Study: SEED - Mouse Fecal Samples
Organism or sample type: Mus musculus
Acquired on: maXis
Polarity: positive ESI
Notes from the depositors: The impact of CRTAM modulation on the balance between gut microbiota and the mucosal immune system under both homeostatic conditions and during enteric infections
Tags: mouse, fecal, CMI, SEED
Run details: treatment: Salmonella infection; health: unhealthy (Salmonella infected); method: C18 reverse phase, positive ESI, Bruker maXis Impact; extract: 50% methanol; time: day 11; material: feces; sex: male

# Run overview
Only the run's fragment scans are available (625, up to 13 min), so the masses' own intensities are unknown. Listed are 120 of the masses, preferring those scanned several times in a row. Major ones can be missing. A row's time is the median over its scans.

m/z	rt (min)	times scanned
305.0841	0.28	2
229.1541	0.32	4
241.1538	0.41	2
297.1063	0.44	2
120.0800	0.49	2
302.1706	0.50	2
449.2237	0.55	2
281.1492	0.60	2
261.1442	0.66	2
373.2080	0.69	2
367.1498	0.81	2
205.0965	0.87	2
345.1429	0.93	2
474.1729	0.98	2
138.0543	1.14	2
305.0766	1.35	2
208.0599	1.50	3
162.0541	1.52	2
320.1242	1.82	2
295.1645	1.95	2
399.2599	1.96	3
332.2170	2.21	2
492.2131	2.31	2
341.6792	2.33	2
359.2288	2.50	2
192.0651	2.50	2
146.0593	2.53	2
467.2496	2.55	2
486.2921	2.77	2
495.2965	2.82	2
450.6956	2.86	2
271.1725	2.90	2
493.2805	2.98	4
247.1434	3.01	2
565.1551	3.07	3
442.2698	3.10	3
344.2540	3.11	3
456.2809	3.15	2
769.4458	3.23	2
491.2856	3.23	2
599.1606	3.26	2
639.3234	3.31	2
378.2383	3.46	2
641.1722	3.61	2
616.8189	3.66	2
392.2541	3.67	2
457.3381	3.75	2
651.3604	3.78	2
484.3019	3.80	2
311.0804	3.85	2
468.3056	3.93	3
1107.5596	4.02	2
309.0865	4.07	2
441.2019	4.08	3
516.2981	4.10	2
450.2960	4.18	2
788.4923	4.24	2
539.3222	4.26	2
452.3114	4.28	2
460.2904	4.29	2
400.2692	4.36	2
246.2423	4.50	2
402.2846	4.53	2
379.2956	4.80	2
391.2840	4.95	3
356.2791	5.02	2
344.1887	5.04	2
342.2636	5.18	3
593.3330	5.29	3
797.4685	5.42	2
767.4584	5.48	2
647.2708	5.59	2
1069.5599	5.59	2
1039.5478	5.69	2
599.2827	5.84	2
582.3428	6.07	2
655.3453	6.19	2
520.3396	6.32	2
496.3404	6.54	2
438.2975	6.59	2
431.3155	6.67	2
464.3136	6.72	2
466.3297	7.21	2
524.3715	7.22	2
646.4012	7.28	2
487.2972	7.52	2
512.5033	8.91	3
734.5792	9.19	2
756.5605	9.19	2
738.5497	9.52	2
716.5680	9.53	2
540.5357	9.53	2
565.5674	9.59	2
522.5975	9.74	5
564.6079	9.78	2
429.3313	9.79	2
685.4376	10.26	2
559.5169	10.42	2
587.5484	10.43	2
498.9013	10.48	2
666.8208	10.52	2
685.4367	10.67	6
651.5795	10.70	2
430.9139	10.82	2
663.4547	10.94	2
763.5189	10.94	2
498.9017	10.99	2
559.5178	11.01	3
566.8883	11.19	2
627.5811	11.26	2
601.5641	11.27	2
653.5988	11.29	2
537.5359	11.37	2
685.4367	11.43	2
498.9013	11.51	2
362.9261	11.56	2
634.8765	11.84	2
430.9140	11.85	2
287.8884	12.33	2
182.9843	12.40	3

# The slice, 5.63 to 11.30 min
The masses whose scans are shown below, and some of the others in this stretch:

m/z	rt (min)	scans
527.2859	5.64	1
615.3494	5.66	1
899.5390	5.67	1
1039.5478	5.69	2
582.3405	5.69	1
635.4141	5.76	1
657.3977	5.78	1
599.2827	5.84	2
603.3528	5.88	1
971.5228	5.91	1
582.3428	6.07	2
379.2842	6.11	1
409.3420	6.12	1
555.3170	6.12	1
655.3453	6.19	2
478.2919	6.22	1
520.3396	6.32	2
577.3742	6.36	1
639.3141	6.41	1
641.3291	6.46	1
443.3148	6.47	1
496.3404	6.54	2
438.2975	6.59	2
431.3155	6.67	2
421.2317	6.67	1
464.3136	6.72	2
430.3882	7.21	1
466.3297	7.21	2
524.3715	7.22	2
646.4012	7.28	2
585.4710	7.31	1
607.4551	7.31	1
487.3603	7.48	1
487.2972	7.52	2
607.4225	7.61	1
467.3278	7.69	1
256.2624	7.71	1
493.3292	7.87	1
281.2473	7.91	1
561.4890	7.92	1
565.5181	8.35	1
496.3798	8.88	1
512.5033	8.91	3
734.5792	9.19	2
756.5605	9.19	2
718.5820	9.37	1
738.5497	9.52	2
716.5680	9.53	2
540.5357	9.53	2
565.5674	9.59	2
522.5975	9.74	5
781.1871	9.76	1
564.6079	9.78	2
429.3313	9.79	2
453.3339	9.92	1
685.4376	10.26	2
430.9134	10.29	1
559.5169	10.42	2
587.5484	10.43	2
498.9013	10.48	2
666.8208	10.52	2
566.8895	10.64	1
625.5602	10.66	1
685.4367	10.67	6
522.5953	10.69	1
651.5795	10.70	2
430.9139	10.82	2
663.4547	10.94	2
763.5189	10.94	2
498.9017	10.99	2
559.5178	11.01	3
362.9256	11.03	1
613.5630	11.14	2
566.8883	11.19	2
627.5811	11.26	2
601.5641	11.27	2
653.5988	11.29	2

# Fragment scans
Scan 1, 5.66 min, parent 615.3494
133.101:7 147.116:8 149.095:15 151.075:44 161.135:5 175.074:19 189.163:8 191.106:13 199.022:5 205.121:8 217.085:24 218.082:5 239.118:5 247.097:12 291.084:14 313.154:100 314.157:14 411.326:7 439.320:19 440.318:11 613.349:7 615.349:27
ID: Likely formula C33H52O9 ([M+Na]+, ion C33H52NaO9+). This ion alone may not settle the call. (p = 0.72).
Assigned peaks: 133.101 = C10H13+; 147.116 = C11H15+; 149.095 = C10H13O+; 151.075 = C9H11O2+; 175.074 = C11H11O2+; 189.163 = C14H21+; 191.106 = C12H15O2+; 199.022 = C8H7O6+; 205.121 = C13H17O2+; 217.085 = C13H13O3+; 411.326 = C28H43O2+; 439.320 = C29H43O3+ (C4H9NaO6 lost); 615.349 = C33H52NaO9+ precursor

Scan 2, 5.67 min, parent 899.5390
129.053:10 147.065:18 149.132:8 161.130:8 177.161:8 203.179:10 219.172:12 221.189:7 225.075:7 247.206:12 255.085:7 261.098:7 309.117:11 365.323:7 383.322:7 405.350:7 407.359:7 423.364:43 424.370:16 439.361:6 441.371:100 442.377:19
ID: Likely formula C47H78O16 ([M+H]+, ion C47H79O16+). (p = 0.75).
Assigned peaks: 129.053 = C6H9O3+; 147.065 = C6H11O4+; 149.132 = C11H17+; 203.179 = C15H23+; 219.172 = C15H23O+; 221.189 = C15H25O+; 225.075 = C11H13O5+; 247.206 = C17H27O+; 255.085 = C12H15O6+; 309.117 = C12H21O9+; 405.350 = C30H45+; 424.370 = C30H48O+•; 441.371 = C30H49O2+

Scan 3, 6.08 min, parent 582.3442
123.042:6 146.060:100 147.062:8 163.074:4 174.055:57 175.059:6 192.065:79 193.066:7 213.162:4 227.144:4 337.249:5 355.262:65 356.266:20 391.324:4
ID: Likely formula C34H47NO7 ([M+H]+, ion C34H48NO7+). (p = 0.93). Class: Steroids and steroid derivatives.
Assigned peaks: 146.060 = C9H8NO+; 163.074 = C10H11O2+; 174.055 = C10H8NO2+; 192.065 = C10H10NO3+; 213.162 = C16H21+; 337.249 = C24H33O+; 355.262 = C24H35O2+
Ranked candidates for C34H47NO7 [M+H]+: CC(CCC(=O)O)C1CCC2C3C(O)CC4CC(OC(=O)CC5C(=O)Nc6ccccc65)CCC4(C)C3CC(O)C12C (in silico): 0.17; something else: 0.83

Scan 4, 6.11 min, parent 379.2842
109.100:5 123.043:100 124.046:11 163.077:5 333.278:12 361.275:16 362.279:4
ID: Likely formula C23H38O4 ([M+H]+, ion C23H39O4+). (p = 0.80).
Assigned peaks: 109.100 = C8H13+; 123.043 = C7H7O2+; 333.278 = C22H37O2+ (CH2O2 lost)
Ranked candidates for C23H38O4 [M+H]+: 17-(3,5-dihydroxyphenyl)heptadecanoic acid, O=C(O)CCCCCCCCCCCCCCCCc1cc(O)cc(O)c1 (in silico): 0.13; CC(CCCCCCCCCCCCCCc1cc(O)cc(O)c1)C(=O)O (in silico): 0.03; something else: 0.84

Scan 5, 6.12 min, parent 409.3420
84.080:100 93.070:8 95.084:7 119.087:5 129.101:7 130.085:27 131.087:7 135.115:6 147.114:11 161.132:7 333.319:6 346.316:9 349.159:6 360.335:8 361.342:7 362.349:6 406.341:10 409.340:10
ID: [M+H]+ of C24H44N2O3. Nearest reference: FA 18:2 amide of lysine; the fit is partial. Class: N-acyl amide.
Assigned peaks: 84.080 = C5H10N+; 95.084 = C7H11+; 129.101 = C6H13N2O+; 130.085 = C6H12NO2+; 135.115 = C10H15+; 409.340 = C24H45N2O3+ precursor

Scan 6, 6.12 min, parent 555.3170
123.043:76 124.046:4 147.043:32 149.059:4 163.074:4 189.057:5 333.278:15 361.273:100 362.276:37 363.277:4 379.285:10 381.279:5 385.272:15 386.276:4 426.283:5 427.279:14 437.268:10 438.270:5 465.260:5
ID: Likely formula C29H46O10 ([M+H]+, ion C29H47O10+). (p = 0.94).
Assigned peaks: 123.043 = C7H7O2+; 147.043 = C9H7O2+; 149.059 = C9H9O2+; 163.074 = C10H11O2+; 333.278 = C22H37O2+; 361.273 = C23H37O3+ (C6H10O7 lost); 381.279 = C26H37O2+; 385.272 = C25H37O3+ (C4H10O7 lost); 427.279 = C27H39O4+; 437.268 = C28H37O4+; 465.260 = C29H37O5+

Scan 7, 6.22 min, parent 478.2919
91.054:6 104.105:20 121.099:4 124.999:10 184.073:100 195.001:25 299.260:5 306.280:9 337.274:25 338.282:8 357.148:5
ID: Ion formula C23H45NO7P+; adduct and structure open. (p = 1.00).
Assigned peaks: 91.054 = C7H7+; 124.999 = C2H6O4P+; 184.073 = C5H15NO4P+; 338.282 = C17H41NO3P+ (C6H4O4 lost)

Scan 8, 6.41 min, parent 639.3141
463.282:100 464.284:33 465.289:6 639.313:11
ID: Likely formula C34H48O10 ([M+Na]+, ion C34H48NaO10+). (p = 0.99)

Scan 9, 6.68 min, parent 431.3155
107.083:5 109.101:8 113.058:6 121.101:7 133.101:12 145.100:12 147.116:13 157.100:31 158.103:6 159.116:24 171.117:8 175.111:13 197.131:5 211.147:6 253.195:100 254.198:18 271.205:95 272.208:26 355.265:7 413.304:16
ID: Ion formula C27H43O4+; adduct and structure open. (p = 1.00). Class: Steroids and steroid derivatives.
Assigned peaks: 109.101 = C8H13+; 113.058 = C6H9O2+; 121.101 = C9H13+; 133.101 = C10H13+; 145.100 = C11H13+; 147.116 = C11H15+; 157.100 = C12H13+; 159.116 = C12H15+; 171.117 = C13H15+; 175.111 = C12H15O+; 197.131 = C15H17+; 211.147 = C16H19+; 253.195 = C19H25+ (C8H18O4 lost); 271.205 = C19H27O+ (C8H16O3 lost); 413.304 = C27H41O3+ (H2O lost)

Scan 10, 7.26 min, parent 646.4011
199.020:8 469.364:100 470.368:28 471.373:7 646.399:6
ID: Unassigned.

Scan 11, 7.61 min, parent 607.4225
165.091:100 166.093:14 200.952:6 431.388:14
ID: Likely formula C35H58O8 ([M+H]+, ion C35H59O8+). (p = 0.80).
Assigned peaks: 165.091 = C10H13O2+; 431.388 = C29H51O2+ (C6H8O6 lost)
Ranked candidates for C35H58O8 [M+H]+: Cc1c(C)c2c(c(C)c1OC1OC(C(=O)O)C(O)C(O)C1O)CCC(C)(CCCC(C)CCCC(C)CCCC(C)C)O2 (in silico): 0.20; something else: 0.80

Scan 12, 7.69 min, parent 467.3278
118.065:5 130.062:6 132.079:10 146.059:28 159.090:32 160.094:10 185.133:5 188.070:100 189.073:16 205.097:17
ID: [M+H]+ of FA 18:2 amide of tryptophan, C29H42N2O3; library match, given at the level the spectrum supports. Belongs to N-acyl amide.
Assigned peaks: 118.065 = C8H8N+; 132.079 = C9H10N+; 146.059 = C9H8NO+; 159.090 = C10H11N2+; 188.070 = C11H10NO2+; 205.097 = C11H13N2O2+

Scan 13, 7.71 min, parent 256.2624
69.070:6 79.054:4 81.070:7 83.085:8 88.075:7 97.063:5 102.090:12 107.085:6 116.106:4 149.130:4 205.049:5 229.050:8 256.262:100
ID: Likely formula C16H33NO ([M+H]+, ion C16H34NO+). (p = 0.91). Class: Fatty Acyls.
Assigned peaks: 69.070 = C5H9+ (C11H25NO lost); 79.054 = C6H7+; 81.070 = C6H9+; 83.085 = C6H11+ (C10H23NO lost); 88.075 = C4H10NO+ (C12H24 lost); 102.090 = C5H12NO+ (C11H22 lost); 107.085 = C8H11+; 116.106 = C6H14NO+ (C10H20 lost); 256.262 = C16H34NO+ precursor
Ranked candidates for C16H33NO [M+H]+: Palmitamide, CCCCCCCCCCCCCCCC(N)=O: 0.25; something else: 0.75

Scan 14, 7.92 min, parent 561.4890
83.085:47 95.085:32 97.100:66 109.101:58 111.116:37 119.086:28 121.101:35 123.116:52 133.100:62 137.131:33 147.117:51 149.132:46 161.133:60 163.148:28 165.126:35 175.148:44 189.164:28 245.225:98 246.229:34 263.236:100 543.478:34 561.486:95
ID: Ion formula C36H65O4+; adduct and structure open. (p = 1.00). Class: Fatty Acyls.
Assigned peaks: 83.085 = C6H11+; 95.085 = C7H11+; 97.100 = C7H13+; 109.101 = C8H13+; 111.116 = C8H15+; 121.101 = C9H13+; 123.116 = C9H15+; 133.100 = C10H13+; 137.131 = C10H17+; 147.117 = C11H15+; 149.132 = C11H17+; 163.148 = C12H19+; 165.126 = C11H17O+; 175.148 = C13H19+; 189.164 = C14H21+; 245.225 = C18H29+; 263.236 = C18H31O+; 543.478 = C36H63O3+ (H2O lost); 561.486 = C36H65O4+ precursor

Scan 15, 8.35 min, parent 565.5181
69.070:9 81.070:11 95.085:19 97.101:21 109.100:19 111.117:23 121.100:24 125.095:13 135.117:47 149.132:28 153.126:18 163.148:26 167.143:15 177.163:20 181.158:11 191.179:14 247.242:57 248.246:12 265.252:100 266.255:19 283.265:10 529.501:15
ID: Ion formula C36H69O4+; adduct and structure open. (p = 1.00).
Assigned peaks: 69.070 = C5H9+; 81.070 = C6H9+; 95.085 = C7H11+; 97.101 = C7H13+; 109.100 = C8H13+; 111.117 = C8H15+; 121.100 = C9H13+; 125.095 = C8H13O+; 135.117 = C10H15+; 149.132 = C11H17+; 153.126 = C10H17O+; 167.143 = C11H19O+; 177.163 = C13H21+; 181.158 = C12H21O+; 191.179 = C14H23+; 247.242 = C18H31+; 265.252 = C18H33O+

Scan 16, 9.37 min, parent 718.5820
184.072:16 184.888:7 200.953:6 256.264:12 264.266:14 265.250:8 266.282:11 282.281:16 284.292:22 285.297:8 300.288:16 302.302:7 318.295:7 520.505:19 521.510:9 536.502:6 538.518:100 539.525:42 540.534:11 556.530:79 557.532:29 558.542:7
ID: Likely formula C40H79NO9 ([M+H]+, ion C40H80NO9+). (p = 0.94).
Assigned peaks: 264.266 = C18H34N+; 265.250 = C18H33O+; 266.282 = C18H36N+; 284.292 = C18H38NO+; 300.288 = C18H38NO2+; 302.302 = C18H40NO2+; 520.505 = C34H66NO2+ (C6H14O7 lost); 536.502 = C34H66NO3+ (C6H14O6 lost); 538.518 = C34H68NO3+ (C6H12O6 lost); 540.534 = C34H70NO3+ (C6H10O6 lost); 556.530 = C34H70NO4+ (C6H10O5 lost); 558.542 = C34H72NO4+ (C6H8O5 lost)

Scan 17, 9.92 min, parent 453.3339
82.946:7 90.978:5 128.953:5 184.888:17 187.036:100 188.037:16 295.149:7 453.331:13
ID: Tentative composition C28H46NaO3+. (p = 0.58).
Assigned peaks: 90.978 = C3NaO2+; 187.036 = C9H8NaO3+; 453.331 = C28H46NaO3+ precursor
Ranked candidates for C28H46O3 [M+Na]+: Cc1c(O)cc2c(c1C=O)OC(C)(CCCC(C)CCCC(C)CCCC(C)C)CC2: 0.11; Cc1cc(O)c(C=O)c2c1OC(C)(CCCC(C)CCCC(C)CCCC(C)C)CC2: 0.10; CC(=O)c1c(O)ccc2c1OC(C)(CCCC(C)CCCC(C)CCCC(C)C)CC2: 0.06; CC(=O)c1cc2c(cc1O)OC(C)(CCCC(C)CCCC(C)CCCC(C)C)CC2: 0.04; something else: 0.69

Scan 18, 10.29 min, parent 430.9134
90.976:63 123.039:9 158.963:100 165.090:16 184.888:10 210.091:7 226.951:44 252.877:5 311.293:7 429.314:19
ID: Likely salt cluster ion. (p = 0.84)

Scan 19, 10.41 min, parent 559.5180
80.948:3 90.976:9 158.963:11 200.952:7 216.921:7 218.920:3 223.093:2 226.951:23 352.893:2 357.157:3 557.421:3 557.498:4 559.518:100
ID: Likely inorganic or metal-containing ion. (p = 0.80)

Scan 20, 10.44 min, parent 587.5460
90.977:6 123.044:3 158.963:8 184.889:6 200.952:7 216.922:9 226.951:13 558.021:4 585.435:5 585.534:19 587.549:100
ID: Likely inorganic or metal-containing ion. (p = 0.80)

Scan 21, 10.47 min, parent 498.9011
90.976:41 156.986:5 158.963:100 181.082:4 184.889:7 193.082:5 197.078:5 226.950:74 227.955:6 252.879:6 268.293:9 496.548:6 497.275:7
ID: Likely salt cluster ion. (p = 0.96)

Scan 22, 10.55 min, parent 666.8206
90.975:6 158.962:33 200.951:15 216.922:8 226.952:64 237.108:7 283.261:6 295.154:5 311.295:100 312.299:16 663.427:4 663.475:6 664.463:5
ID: Likely inorganic or metal-containing ion. (p = 0.80)

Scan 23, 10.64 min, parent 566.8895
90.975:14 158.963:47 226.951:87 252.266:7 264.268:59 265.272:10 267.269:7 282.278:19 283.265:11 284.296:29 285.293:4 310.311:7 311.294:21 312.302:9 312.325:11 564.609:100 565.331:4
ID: Likely salt cluster ion. (p = 0.80)

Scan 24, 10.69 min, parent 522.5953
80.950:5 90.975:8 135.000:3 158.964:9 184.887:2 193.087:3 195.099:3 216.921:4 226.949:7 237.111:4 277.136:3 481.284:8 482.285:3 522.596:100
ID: Likely inorganic or metal-containing ion. (p = 0.80)

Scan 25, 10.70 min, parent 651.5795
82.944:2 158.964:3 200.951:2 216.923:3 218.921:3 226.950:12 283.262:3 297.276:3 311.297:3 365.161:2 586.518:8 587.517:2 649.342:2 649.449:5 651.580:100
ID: Likely inorganic or metal-containing ion. (p = 0.80)

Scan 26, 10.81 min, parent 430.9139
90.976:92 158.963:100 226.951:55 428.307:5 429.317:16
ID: Likely salt cluster ion. (p = 0.84)

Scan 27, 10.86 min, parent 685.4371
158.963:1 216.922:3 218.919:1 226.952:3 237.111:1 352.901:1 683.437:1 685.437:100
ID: Ion formula C42H63NaO4P+; adduct and structure open. This ion alone may not settle the call.

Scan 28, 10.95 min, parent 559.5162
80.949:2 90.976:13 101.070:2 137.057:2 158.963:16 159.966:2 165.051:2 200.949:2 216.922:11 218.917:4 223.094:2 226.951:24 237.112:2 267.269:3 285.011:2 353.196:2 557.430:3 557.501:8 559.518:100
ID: Likely inorganic or metal-containing ion. (p = 0.80)

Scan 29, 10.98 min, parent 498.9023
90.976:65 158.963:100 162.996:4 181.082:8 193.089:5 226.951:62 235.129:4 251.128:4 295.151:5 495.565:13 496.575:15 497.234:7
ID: Likely salt cluster ion. (p = 0.96)

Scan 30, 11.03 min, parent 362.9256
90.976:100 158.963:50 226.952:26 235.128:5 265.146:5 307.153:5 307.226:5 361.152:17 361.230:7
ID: Likely salt cluster ion. (p = 0.80)

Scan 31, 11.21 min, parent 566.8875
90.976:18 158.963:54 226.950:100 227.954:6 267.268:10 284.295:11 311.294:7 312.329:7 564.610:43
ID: Likely salt cluster ion. (p = 0.80)

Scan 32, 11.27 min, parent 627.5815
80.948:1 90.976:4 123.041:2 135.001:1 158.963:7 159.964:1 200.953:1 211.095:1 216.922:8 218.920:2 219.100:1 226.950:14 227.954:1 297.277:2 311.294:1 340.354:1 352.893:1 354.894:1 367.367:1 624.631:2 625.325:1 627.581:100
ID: Likely inorganic or metal-containing ion. (p = 0.80)

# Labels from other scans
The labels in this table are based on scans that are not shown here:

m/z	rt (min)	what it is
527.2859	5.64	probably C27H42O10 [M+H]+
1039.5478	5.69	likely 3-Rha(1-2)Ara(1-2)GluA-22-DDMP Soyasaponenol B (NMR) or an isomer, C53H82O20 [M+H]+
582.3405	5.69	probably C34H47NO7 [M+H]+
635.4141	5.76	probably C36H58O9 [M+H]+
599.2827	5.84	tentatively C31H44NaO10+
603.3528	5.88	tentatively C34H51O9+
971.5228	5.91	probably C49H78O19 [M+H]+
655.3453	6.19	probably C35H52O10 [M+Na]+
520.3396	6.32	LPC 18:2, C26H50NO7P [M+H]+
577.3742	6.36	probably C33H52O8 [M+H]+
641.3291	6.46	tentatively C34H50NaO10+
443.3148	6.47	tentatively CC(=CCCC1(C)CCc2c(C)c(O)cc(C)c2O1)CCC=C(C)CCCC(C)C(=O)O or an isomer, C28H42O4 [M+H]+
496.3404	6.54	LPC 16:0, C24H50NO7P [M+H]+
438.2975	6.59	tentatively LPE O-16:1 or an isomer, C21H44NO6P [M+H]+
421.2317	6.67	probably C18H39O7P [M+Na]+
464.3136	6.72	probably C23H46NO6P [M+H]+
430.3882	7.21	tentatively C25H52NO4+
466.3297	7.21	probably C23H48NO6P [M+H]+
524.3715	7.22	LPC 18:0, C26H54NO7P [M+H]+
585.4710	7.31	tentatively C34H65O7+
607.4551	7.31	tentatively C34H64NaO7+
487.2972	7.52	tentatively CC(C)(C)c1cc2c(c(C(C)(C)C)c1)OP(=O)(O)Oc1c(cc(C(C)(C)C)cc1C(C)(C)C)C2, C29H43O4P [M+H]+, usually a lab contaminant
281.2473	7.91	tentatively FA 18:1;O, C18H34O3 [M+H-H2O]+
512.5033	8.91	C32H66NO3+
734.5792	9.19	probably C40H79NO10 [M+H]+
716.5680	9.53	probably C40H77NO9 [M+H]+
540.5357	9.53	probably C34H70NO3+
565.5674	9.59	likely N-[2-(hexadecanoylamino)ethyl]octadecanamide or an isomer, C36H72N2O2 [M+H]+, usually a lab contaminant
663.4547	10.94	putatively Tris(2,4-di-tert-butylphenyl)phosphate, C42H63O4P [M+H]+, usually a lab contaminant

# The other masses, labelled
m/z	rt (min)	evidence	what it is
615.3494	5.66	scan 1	probably C33H52O9 [M+Na]+
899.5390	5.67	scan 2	probably C47H78O16 [M+H]+
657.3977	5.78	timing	probably [M+Na]+ of the molecule that gives 635.4141 (C36H58O9)
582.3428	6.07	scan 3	probably C34H47NO7 [M+H]+
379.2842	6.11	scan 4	probably C23H38O4 [M+H]+
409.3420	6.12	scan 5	tentatively FA 18:2 amide of lysine or an isomer, C24H44N2O3 [M+H]+
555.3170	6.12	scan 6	probably C29H46O10 [M+H]+
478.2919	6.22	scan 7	C23H45NO7P+
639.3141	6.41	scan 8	probably C34H48O10 [M+Na]+
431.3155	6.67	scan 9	C27H43O4+
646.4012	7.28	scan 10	no label
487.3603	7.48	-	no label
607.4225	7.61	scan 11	probably C35H58O8 [M+H]+
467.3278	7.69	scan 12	putatively FA 18:2 amide of tryptophan, C29H42N2O3 [M+H]+
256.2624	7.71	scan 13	probably C16H33NO [M+H]+
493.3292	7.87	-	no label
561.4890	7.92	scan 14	C36H65O4+
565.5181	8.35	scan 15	C36H69O4+
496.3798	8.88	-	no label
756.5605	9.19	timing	probably [M+Na]+ of the molecule that gives 734.5792 (C40H79NO10)
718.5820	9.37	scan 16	probably C40H79NO9 [M+H]+
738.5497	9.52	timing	probably [M+Na]+ of the molecule that gives 716.5680 (C40H77NO9)
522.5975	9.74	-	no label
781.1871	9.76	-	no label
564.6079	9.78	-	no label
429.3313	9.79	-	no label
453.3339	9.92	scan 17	tentatively C28H46NaO3+
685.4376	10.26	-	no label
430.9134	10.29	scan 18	probably a salt cluster ion
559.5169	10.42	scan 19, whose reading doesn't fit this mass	no label
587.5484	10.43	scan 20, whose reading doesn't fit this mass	no label
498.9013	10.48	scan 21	probably a salt cluster ion
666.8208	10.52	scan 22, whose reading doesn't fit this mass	no label
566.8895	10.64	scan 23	probably a salt cluster ion
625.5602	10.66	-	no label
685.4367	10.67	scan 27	probably C42H63NaO4P+
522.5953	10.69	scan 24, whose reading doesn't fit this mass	no label
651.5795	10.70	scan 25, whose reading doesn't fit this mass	no label
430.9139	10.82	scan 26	probably a salt cluster ion
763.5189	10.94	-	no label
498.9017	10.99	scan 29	probably a salt cluster ion
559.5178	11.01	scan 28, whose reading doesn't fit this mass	no label
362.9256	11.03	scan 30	probably a salt cluster ion
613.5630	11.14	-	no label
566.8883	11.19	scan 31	probably a salt cluster ion
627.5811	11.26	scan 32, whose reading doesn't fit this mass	no label
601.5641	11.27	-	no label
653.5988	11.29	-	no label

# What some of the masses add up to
- At 5.76 min, 2 masses probably come from one molecule, C36H58O9: 635.4141 [M+H]+ and 657.3977 [M+Na]+.
- At 9.19 min, 2 masses probably come from one molecule, C40H79NO10: 734.5792 [M+H]+ and 756.5605 [M+Na]+.
- At 9.53 min, 2 masses probably come from one molecule, C40H77NO9: 716.5680 [M+H]+ and 738.5497 [M+Na]+.